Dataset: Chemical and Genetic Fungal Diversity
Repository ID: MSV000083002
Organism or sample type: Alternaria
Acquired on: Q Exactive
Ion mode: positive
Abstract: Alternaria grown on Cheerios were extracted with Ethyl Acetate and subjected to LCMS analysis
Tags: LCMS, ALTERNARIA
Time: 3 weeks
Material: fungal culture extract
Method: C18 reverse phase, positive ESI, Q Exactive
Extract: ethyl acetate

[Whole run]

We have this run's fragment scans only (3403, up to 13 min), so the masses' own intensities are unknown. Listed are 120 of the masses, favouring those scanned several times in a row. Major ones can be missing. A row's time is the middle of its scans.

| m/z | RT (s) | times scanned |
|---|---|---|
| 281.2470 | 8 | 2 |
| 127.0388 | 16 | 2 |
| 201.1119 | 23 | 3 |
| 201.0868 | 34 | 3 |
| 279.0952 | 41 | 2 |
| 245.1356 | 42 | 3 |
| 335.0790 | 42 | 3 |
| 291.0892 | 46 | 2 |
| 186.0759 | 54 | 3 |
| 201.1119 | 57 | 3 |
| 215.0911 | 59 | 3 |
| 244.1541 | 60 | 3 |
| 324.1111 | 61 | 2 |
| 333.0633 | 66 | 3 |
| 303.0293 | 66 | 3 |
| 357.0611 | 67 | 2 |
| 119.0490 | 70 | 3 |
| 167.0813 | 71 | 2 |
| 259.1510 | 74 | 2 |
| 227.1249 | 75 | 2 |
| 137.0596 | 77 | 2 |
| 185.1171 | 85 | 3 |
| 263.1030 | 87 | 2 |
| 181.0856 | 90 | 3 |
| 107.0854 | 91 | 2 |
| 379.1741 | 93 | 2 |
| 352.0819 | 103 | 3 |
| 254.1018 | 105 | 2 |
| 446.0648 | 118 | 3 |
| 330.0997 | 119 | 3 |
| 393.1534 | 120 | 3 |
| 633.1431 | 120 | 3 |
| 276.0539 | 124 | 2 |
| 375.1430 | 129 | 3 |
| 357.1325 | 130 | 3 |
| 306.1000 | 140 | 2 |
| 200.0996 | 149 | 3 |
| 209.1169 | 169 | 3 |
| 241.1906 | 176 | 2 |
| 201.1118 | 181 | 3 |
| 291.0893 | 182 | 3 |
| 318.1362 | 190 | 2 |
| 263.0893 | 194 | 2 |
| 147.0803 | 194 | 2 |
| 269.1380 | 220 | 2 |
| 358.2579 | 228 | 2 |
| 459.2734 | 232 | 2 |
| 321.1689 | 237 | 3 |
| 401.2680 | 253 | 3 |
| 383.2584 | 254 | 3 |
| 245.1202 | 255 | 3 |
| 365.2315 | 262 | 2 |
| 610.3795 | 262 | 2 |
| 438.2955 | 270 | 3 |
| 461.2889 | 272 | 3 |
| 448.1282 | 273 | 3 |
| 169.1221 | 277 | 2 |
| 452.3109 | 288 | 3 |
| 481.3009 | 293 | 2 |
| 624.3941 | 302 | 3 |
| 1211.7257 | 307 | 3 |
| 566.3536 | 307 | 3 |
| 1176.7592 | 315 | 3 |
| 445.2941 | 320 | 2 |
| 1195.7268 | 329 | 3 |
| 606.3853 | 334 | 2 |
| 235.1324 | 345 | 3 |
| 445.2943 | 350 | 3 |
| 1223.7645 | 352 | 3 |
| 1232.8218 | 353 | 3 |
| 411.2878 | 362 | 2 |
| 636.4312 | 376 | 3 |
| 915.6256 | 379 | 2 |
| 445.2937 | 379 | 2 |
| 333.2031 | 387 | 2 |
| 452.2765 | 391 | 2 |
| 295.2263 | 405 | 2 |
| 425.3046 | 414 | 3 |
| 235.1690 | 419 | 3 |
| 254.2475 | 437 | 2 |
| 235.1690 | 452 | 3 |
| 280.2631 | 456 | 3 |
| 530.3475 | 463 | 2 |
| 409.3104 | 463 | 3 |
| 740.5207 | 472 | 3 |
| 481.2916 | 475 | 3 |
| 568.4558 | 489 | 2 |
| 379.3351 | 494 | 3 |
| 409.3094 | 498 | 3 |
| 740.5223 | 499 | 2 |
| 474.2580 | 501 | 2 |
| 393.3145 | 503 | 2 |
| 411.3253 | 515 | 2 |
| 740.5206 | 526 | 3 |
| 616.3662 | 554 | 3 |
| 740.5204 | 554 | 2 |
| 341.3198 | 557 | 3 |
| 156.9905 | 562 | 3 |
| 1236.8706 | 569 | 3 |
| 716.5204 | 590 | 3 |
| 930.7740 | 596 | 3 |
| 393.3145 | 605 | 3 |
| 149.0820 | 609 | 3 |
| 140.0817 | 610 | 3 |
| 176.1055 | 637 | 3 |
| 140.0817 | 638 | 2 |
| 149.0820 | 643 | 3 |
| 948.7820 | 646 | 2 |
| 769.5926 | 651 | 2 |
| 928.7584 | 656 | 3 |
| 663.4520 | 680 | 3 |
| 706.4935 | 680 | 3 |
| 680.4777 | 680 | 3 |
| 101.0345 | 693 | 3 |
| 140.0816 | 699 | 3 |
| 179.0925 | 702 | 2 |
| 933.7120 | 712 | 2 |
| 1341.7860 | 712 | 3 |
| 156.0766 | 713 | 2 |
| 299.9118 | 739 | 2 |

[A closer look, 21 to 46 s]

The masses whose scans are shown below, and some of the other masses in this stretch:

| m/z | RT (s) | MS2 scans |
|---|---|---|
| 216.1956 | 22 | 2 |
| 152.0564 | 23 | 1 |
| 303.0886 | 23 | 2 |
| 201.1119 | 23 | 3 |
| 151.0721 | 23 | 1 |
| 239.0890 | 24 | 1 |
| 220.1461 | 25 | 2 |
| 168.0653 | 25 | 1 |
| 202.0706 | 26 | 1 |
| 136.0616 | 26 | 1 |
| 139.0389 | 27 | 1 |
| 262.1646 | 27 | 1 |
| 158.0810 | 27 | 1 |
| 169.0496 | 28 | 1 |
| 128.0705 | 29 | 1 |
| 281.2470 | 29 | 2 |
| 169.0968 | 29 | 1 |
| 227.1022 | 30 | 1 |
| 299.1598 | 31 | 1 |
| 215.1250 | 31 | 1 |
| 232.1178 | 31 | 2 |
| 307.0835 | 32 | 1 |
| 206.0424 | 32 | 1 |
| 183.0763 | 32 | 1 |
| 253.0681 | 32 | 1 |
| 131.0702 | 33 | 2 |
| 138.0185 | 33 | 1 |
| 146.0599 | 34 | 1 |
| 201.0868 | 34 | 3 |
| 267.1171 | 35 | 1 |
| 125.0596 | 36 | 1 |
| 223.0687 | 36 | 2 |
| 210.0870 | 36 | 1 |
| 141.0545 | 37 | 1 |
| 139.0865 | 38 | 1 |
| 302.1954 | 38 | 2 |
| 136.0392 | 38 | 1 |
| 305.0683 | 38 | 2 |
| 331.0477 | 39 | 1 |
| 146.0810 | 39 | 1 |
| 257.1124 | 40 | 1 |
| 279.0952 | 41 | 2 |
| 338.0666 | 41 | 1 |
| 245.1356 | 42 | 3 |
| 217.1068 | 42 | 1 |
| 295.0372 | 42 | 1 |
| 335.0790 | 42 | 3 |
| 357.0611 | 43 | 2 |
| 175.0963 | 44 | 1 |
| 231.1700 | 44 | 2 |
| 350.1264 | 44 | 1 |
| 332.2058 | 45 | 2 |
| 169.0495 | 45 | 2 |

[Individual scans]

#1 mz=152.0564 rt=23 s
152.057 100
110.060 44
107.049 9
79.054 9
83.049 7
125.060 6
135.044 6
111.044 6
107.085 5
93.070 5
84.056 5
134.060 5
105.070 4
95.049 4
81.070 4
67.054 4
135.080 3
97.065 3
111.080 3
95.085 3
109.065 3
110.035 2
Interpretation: Best ion formula, uncertain: C5H6N5O+.

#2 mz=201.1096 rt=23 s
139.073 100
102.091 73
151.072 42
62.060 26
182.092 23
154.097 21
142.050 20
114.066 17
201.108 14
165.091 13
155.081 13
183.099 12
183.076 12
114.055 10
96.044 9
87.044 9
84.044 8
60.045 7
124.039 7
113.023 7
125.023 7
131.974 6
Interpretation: Best ion formula, uncertain: C6H13N6O2+. Estimated probability 0.69.
Annotated peaks:
  m/z 60.045 C2H6NO+
  m/z 62.060 C2H8NO+
  m/z 114.066 C4H8N3O+ (loss of C2H5N3O)
  m/z 183.099 C6H11N6O+ (loss of H2O)
  m/z 201.108 precursor

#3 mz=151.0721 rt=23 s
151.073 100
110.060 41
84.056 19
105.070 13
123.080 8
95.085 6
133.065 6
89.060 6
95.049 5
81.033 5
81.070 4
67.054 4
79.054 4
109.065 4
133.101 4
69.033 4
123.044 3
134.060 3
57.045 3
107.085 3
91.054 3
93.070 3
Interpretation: By mass alone: 110.060 C6H8NO+, 109.065 C7H9O+, 95.085 C7H11+, 95.049 C6H7O+, 89.060 C4H9O2+, 84.056 C3H6N3+, 81.070 C6H9+, 81.033 C5H5O+, 79.054 C6H7+, 69.033 C4H5O+, 67.054 C5H7+, 57.045 C2H5N2+. Formula: undetermined. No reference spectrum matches.

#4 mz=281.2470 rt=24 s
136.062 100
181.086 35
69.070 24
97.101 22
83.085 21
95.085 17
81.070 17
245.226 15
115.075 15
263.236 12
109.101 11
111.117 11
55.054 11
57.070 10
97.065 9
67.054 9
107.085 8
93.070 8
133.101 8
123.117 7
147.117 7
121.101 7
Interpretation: Ion formula C18H33O2+; adduct and structure open. Estimated probability 1.00.
Annotated peaks:
  m/z 55.054 C4H7+
  m/z 57.070 C4H9+
  m/z 67.054 C5H7+
  m/z 69.070 C5H9+
  m/z 81.070 C6H9+
  m/z 83.085 C6H11+
  m/z 93.070 C7H9+
  m/z 95.085 C7H11+
  m/z 97.065 C6H9O+
  m/z 97.101 C7H13+
  m/z 107.085 C8H11+
  m/z 109.101 C8H13+
  m/z 111.117 C8H15+
  m/z 115.075 C6H11O2+
  m/z 121.101 C9H13+
  m/z 123.117 C9H15+
  m/z 133.101 C10H13+
  m/z 147.117 C11H15+
  m/z 245.226 C18H29+ (loss of 2 H2O)
  m/z 263.236 C18H31O+ (loss of H2O)

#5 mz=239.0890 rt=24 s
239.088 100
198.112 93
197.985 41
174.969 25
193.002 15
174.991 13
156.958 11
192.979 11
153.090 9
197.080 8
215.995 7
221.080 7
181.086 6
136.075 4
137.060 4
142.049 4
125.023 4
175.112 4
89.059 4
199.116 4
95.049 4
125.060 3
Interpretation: Best ion formula, uncertain: C10H16NaO5+. Another ion of the same compound would help confirm this. Much of the strong signal is not assigned to this ion.

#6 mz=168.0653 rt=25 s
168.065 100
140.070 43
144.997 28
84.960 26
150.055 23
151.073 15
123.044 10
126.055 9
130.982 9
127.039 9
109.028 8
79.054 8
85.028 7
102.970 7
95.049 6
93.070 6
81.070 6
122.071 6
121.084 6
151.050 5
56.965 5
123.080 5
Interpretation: Ion formula C8H10NO3+; adduct and structure open. Estimated probability 0.99.
Annotated peaks:
  m/z 79.054 C6H7+ (loss of C2H3NO3)
  m/z 81.070 C6H9+ (loss of C2HNO3)
  m/z 85.028 C4H5O2+ (loss of C4H5NO)
  m/z 93.070 C7H9+ (loss of CHNO3)
  m/z 95.049 C6H7O+ (loss of C2H3NO2)
  m/z 109.028 C6H5O2+ (loss of C2H5NO)
  m/z 123.044 C7H7O2+ (loss of CH3NO)
  m/z 126.055 C6H8NO2+ (loss of C2H2O)
  m/z 127.039 C6H7O3+ (loss of C2H3N)
  m/z 140.070 C7H10NO2+ (loss of CO)
  m/z 150.055 C8H8NO2+ (loss of H2O)
  m/z 168.065 precursor

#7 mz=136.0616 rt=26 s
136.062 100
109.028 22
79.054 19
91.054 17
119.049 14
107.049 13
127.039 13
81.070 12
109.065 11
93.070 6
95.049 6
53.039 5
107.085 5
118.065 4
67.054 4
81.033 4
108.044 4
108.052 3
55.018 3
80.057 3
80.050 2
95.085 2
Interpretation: Best ion formula, uncertain: C5H6N5+.

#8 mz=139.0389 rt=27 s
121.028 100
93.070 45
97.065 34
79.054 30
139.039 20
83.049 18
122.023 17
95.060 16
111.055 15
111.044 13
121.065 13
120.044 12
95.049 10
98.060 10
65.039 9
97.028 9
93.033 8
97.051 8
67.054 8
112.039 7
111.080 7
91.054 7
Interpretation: Ion C7H7O3+, likely [M+H]+ of C7H6O3; structure open. Estimated probability 0.74.
Ranked candidates for C7H6O3 [M+H]+:
  3-(furan-2-yl)prop-2-enoic acid, O=C(O)C=Cc1ccco1: 0.06
  5-(2-oxopropylidene)furan-2-one, CC(=O)C=C1C=CC(=O)O1: 0.05
  not listed: 0.89
Annotated peaks:
  m/z 65.039 C5H5+ (loss of C2H2O3)
  m/z 67.054 C5H7+ (loss of C2O3)
  m/z 83.049 C5H7O+ (loss of C2O2)
  m/z 93.033 C6H5O+ (loss of CH2O2)
  m/z 95.049 C6H7O+ (loss of CO2)
  m/z 97.028 C5H5O2+ (loss of C2H2O)
  m/z 111.044 C6H7O2+ (loss of CO)
  m/z 121.028 C7H5O2+ (loss of H2O)
  m/z 139.039 precursor

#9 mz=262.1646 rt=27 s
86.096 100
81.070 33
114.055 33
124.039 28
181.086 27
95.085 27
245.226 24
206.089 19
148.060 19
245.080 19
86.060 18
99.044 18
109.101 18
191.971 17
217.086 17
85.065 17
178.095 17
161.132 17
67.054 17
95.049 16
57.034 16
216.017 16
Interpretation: Best ion formula, uncertain: C12H24NO5+. Estimated probability 0.52.
Annotated peaks:
  m/z 57.034 C3H5O+
  m/z 67.054 C5H7+
  m/z 81.070 C6H9+
  m/z 85.065 C5H9O+
  m/z 86.060 C4H8NO+
  m/z 86.096 C5H12N+
  m/z 95.049 C6H7O+
  m/z 95.085 C7H11+
  m/z 99.044 C5H7O2+
  m/z 109.101 C8H13+
  m/z 114.055 C5H8NO2+
  m/z 124.039 C6H6NO2+
  m/z 148.060 C5H10NO4+
  m/z 181.086 C10H13O3+

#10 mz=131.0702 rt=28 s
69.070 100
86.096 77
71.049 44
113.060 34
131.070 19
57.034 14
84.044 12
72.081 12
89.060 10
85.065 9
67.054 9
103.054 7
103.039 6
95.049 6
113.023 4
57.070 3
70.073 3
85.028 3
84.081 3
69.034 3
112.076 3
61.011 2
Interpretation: Precursor loses H2O to 113.060, C2H2O to 89.060, C2H4O2 to 71.049. By mass alone: 113.060 C6H9O2+, 103.039 C4H7O3+, 89.060 C4H9O2+, 85.065 C5H9O+, 84.044 C4H6NO+, 71.049 C4H7O+, 69.070 C5H9+, 67.054 C5H7+, 57.034 C3H5O+. Formula: undetermined. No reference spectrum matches.

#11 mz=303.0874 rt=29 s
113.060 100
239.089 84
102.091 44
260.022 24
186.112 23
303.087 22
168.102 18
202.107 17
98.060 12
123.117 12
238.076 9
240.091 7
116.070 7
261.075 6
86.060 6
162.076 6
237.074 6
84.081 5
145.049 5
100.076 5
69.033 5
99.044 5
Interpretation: By mass alone: 162.076 C6H12NO4+, 116.070 C5H10NO2+, 113.060 C6H9O2+, 102.091 C5H12NO+, 98.060 C5H8NO+, 86.060 C4H8NO+. Formula: undetermined. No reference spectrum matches.

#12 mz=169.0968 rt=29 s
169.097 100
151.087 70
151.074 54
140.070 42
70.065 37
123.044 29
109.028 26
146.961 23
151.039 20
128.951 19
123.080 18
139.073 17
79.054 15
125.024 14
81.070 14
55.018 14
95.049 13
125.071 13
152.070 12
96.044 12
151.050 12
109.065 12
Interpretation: Best ion formula, uncertain: C8H13N2O2+. Estimated probability 0.78.
Annotated peaks:
  m/z 55.018 C3H3O+
  m/z 70.065 C4H8N+ (loss of C4H5NO2)
  m/z 79.054 C6H7+ (loss of C2H6N2O2)
  m/z 81.070 C6H9+ (loss of C2H4N2O2)
  m/z 95.049 C6H7O+ (loss of C2H6N2O)
  m/z 96.044 C5H6NO+ (loss of C3H7NO)
  m/z 109.028 C6H5O2+ (loss of C2H8N2)
  m/z 109.065 C7H9O+ (loss of CH4N2O)
  m/z 123.044 C7H7O2+ (loss of CH6N2)
  m/z 125.071 C6H9N2O+ (loss of C2H4O)
  m/z 140.070 C7H10NO2+ (loss of CH3N)
  m/z 151.087 C8H11N2O+ (loss of H2O)
  m/z 152.070 C8H10NO2+ (loss of NH3)
  m/z 169.097 precursor

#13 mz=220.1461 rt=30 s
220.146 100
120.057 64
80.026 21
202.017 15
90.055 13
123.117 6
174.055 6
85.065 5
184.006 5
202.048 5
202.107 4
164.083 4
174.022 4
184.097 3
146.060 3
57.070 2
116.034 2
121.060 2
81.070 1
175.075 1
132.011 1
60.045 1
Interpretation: Ion C11H23ClNO+, likely [M+H]+ of C11H22ClNO; structure open. Estimated probability 0.82.
Ranked candidates for C11H22ClNO [M+H]+:
  CC1(C)CC(O)CC(C)(C)N1CCCl (in silico): 0.21
  not listed: 0.79
Annotated peaks:
  m/z 80.026 C2H7ClN+
  m/z 85.065 C5H9O+
  m/z 120.057 C5H11ClN+
  m/z 123.117 C9H15+
  m/z 164.083 C7H15ClNO+ (loss of C4H8)
  m/z 220.146 precursor

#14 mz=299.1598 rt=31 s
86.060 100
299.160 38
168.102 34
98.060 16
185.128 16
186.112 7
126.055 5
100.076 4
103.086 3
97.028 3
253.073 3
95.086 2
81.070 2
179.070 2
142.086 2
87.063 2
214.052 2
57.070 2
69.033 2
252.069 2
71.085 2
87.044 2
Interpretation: Best ion formula, uncertain: C14H23N2O5+. Estimated probability 0.71.
Annotated peaks:
  m/z 86.060 C4H8NO+
  m/z 98.060 C5H8NO+
  m/z 126.055 C6H8NO2+
  m/z 168.102 C9H14NO2+
  m/z 185.128 C9H17N2O2+
  m/z 186.112 C9H16NO3+
  m/z 299.160 precursor

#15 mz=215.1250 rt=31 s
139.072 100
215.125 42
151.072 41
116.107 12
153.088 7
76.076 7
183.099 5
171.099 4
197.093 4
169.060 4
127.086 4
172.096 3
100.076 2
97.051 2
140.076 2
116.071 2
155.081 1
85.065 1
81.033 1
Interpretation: Tentatively 2-N,4-N-bis(methoxymethyl)-1,3,5-triazine-2,4,6-triamine, COCNc1nc(N)nc(NCOC)n1 (C7H14N6O2, [M+H]+). Estimated probability 0.66. Likely class: Triazines.
Ranked candidates for C7H14N6O2 [M+H]+:
  2-N,4-N-bis(methoxymethyl)-1,3,5-triazine-2,4,6-triamine, COCNc1nc(N)nc(NCOC)n1: 0.66
  2-N,2-N-bis(methoxymethyl)-1,3,5-triazine-2,4,6-triamine, COCN(COC)c1nc(N)nc(N)n1: 0.10
  not listed: 0.24
Annotated peaks:
  m/z 76.076 C3H10NO+
  m/z 183.099 C6H11N6O+ (loss of CH4O)
  m/z 215.125 precursor

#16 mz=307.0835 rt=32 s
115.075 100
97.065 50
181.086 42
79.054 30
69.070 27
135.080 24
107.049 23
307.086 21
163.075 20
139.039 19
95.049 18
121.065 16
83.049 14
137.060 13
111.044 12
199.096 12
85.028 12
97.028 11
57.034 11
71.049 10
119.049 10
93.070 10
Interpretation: Tentative formulas, best first: C12H19O7S+ 0.60. Top candidate: [M+H]+ of C12H18O7S. Assuming C12H19O7S+: fragment formulas: 199.096 C10H15O4+, 181.086 C10H13O3+, 163.075 C10H11O2+, 139.039 C7H7O3+, 137.060 C8H9O2+, 135.080 C9H11O+, 121.065 C8H9O+, 119.049 C8H7O+, 115.075 C6H11O2+, 111.044 C6H7O2+, 107.049 C7H7O+, 97.065 C6H9O+, 97.028 C5H5O2+, 95.049 C6H7O+, 93.070 C7H9+, 85.028 C4H5O2+, 83.049 C5H7O+, 79.054 C6H7+, 71.049 C4H7O+, 69.070 C5H9+, 57.034 C3H5O+. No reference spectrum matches.

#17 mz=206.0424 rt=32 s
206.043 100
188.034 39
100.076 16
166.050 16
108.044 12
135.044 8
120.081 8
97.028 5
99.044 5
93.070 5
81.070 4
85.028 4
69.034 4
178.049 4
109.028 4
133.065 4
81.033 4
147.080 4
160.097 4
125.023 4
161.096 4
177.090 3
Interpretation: Ion formula C8H9NNaO4+; adduct and structure open. Another ion of the same compound would help confirm this.

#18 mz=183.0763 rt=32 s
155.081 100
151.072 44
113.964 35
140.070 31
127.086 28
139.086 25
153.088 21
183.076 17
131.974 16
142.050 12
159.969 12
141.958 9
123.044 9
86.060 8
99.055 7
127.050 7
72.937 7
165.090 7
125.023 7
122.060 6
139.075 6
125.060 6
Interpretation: Tentatively 4-(3-methyl-2,5-dioxoimidazolidin-1-yl)butanoic acid, CN1CC(=O)N(CCCC(=O)O)C1=O or a related isomer (C8H12N2O4, [M+H-H2O]+). Estimated probability 0.50.
Ranked candidates for C8H12N2O4 [M+H-H2O]+:
  4-(3-methyl-2,5-dioxoimidazolidin-1-yl)butanoic acid, CN1CC(=O)N(CCCC(=O)O)C1=O: 0.38
  not listed: 0.62
Annotated peaks:
  m/z 86.060 C4H8NO+ (loss of C4H3NO2)
  m/z 99.055 C4H7N2O+ (loss of C4H4O2)
  m/z 122.060 C7H8NO+ (loss of CH3NO2)
  m/z 123.044 C7H7O2+ (loss of CH4N2O)
  m/z 125.023 C6H5O3+ (loss of C2H6N2)
  m/z 125.060 C7H9O2+ (loss of CH2N2O)
  m/z 127.050 C5H7N2O2+ (loss of C3H4O)
  m/z 127.086 C6H11N2O+ (loss of C2O2)
  m/z 139.086 C7H11N2O+ (loss of CO2)
  m/z 140.070 C7H10NO2+ (loss of HNCO)
  m/z 142.050 C6H8NO3+ (loss of C2H3N)
  m/z 155.081 C7H11N2O2+ (loss of CO)
  m/z 183.076 precursor

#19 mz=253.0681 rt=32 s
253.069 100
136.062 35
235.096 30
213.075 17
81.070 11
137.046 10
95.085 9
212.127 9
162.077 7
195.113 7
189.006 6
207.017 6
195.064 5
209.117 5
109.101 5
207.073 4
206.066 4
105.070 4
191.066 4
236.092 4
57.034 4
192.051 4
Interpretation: Ion formula C10H14NaO6+; adduct and structure open. This scan alone may not settle the call.

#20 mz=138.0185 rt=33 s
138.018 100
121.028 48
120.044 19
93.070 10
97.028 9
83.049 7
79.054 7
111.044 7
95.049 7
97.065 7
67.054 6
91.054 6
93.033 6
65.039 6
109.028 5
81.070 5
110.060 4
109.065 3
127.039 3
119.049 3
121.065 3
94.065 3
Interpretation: Best ion formula, uncertain: C6H4NO3+. Possibly formed in the source.

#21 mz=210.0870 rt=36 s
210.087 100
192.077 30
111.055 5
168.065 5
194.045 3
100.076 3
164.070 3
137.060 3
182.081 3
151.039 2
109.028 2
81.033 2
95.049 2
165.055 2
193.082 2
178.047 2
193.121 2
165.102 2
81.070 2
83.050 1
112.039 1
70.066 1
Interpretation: Ion formula C9H12N3O3+; adduct and structure open. Estimated probability 0.98.
Annotated peaks:
  m/z 70.066 C4H8N+
  m/z 81.033 C5H5O+
  m/z 81.070 C6H9+
  m/z 83.050 C5H7O+
  m/z 95.049 C6H7O+
  m/z 100.076 C5H10NO+
  m/z 109.028 C6H5O2+
  m/z 111.055 C5H7N2O+ (loss of C4H5NO2)
  m/z 112.039 C5H6NO2+ (loss of C4H6N2O)
  m/z 137.060 C8H9O2+ (loss of CH3N3O)
  m/z 151.039 C8H7O3+ (loss of CH5N3)
  m/z 168.065 C8H10NO3+ (loss of CH2N2)
  m/z 192.077 C9H10N3O2+ (loss of H2O)
  m/z 210.087 precursor

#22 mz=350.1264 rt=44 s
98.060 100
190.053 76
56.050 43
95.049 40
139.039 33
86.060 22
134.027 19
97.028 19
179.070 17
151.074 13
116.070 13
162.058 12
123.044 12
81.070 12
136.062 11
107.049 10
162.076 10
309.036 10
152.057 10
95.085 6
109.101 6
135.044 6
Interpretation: By mass alone: 162.076 C6H12NO4+, 139.039 C7H7O3+, 136.062 C5H6N5+, 123.044 C7H7O2+, 116.070 C5H10NO2+, 109.101 C8H13+, 107.049 C7H7O+, 98.060 C5H8NO+, 97.028 C5H5O2+, 95.085 C7H11+, 95.049 C6H7O+, 86.060 C4H8NO+, 81.070 C6H9+, 56.050 C3H6N+. Tentative formulas, best first: C14H24NO7S+ 0.39. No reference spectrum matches.

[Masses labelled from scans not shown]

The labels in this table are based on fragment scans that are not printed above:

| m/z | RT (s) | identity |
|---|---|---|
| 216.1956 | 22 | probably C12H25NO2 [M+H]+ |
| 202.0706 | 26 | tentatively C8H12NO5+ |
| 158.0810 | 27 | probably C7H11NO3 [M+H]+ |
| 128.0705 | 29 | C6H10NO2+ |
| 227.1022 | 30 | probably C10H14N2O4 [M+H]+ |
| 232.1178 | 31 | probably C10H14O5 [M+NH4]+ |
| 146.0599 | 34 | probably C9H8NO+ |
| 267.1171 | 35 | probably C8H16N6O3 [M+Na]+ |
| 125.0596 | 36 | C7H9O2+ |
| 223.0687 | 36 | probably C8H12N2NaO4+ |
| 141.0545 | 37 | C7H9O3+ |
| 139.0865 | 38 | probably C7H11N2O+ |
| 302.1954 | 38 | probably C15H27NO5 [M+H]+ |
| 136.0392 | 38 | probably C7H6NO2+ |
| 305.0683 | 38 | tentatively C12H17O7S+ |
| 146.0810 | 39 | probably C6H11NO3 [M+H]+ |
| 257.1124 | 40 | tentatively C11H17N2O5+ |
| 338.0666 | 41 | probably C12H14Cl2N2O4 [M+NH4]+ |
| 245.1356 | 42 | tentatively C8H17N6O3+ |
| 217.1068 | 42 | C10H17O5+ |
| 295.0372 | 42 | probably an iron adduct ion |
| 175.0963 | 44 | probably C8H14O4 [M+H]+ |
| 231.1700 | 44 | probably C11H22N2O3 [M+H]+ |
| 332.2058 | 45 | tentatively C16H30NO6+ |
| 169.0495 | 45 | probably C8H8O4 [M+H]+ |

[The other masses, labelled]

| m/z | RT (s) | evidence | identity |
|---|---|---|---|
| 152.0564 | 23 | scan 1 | tentatively C5H6N5O+ |
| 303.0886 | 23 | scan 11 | unknown |
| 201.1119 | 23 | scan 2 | tentatively C6H13N6O2+ |
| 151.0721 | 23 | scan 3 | unknown |
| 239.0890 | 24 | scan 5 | tentatively C10H16NaO5+ (the spectrum may be mixed) |
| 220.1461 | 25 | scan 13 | probably C11H22ClNO [M+H]+ |
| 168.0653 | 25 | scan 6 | C8H10NO3+ |
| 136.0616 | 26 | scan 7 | tentatively C5H6N5+ |
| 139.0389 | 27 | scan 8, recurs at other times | probably C7H6O3 [M+H]+ (perhaps background, or a peak's tail) |
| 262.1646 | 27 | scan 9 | tentatively C12H24NO5+ |
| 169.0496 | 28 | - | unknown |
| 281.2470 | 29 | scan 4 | C18H33O2+ |
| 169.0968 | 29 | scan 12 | tentatively C8H13N2O2+ |
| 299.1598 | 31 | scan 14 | tentatively C14H23N2O5+ |
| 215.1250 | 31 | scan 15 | tentatively 2-N,4-N-bis(methoxymethyl)-1,3,5-triazine-2,4,6-triamine, C7H14N6O2 [M+H]+, usually a lab contaminant |
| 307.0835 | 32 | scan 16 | unknown |
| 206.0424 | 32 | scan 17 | probably C8H9NNaO4+ |
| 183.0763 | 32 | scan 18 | tentatively 4-(3-methyl-2,5-dioxoimidazolidin-1-yl)butanoic acid or an isomer, C8H12N2O4 [M+H-H2O]+ |
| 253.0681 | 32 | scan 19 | probably C10H14NaO6+ |
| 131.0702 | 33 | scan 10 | unknown |
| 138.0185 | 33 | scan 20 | tentatively C6H4NO3+ |
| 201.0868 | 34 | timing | probably [M+H]+ of the molecule that gives 183.0763 (C8H12N2O4) |
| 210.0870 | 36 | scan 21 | C9H12N3O3+ |
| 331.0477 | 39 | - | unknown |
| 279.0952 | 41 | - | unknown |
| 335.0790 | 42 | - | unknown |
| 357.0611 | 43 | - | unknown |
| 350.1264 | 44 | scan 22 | unknown |

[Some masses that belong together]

- At 32 s, 2 masses probably come from one molecule, tentatively 4-(3-methyl-2,5-dioxoimidazolidin-1-yl)butanoic acid or an isomer (C8H12N2O4): 183.0763 [M+H-H2O]+ and 201.0868 [M+H]+.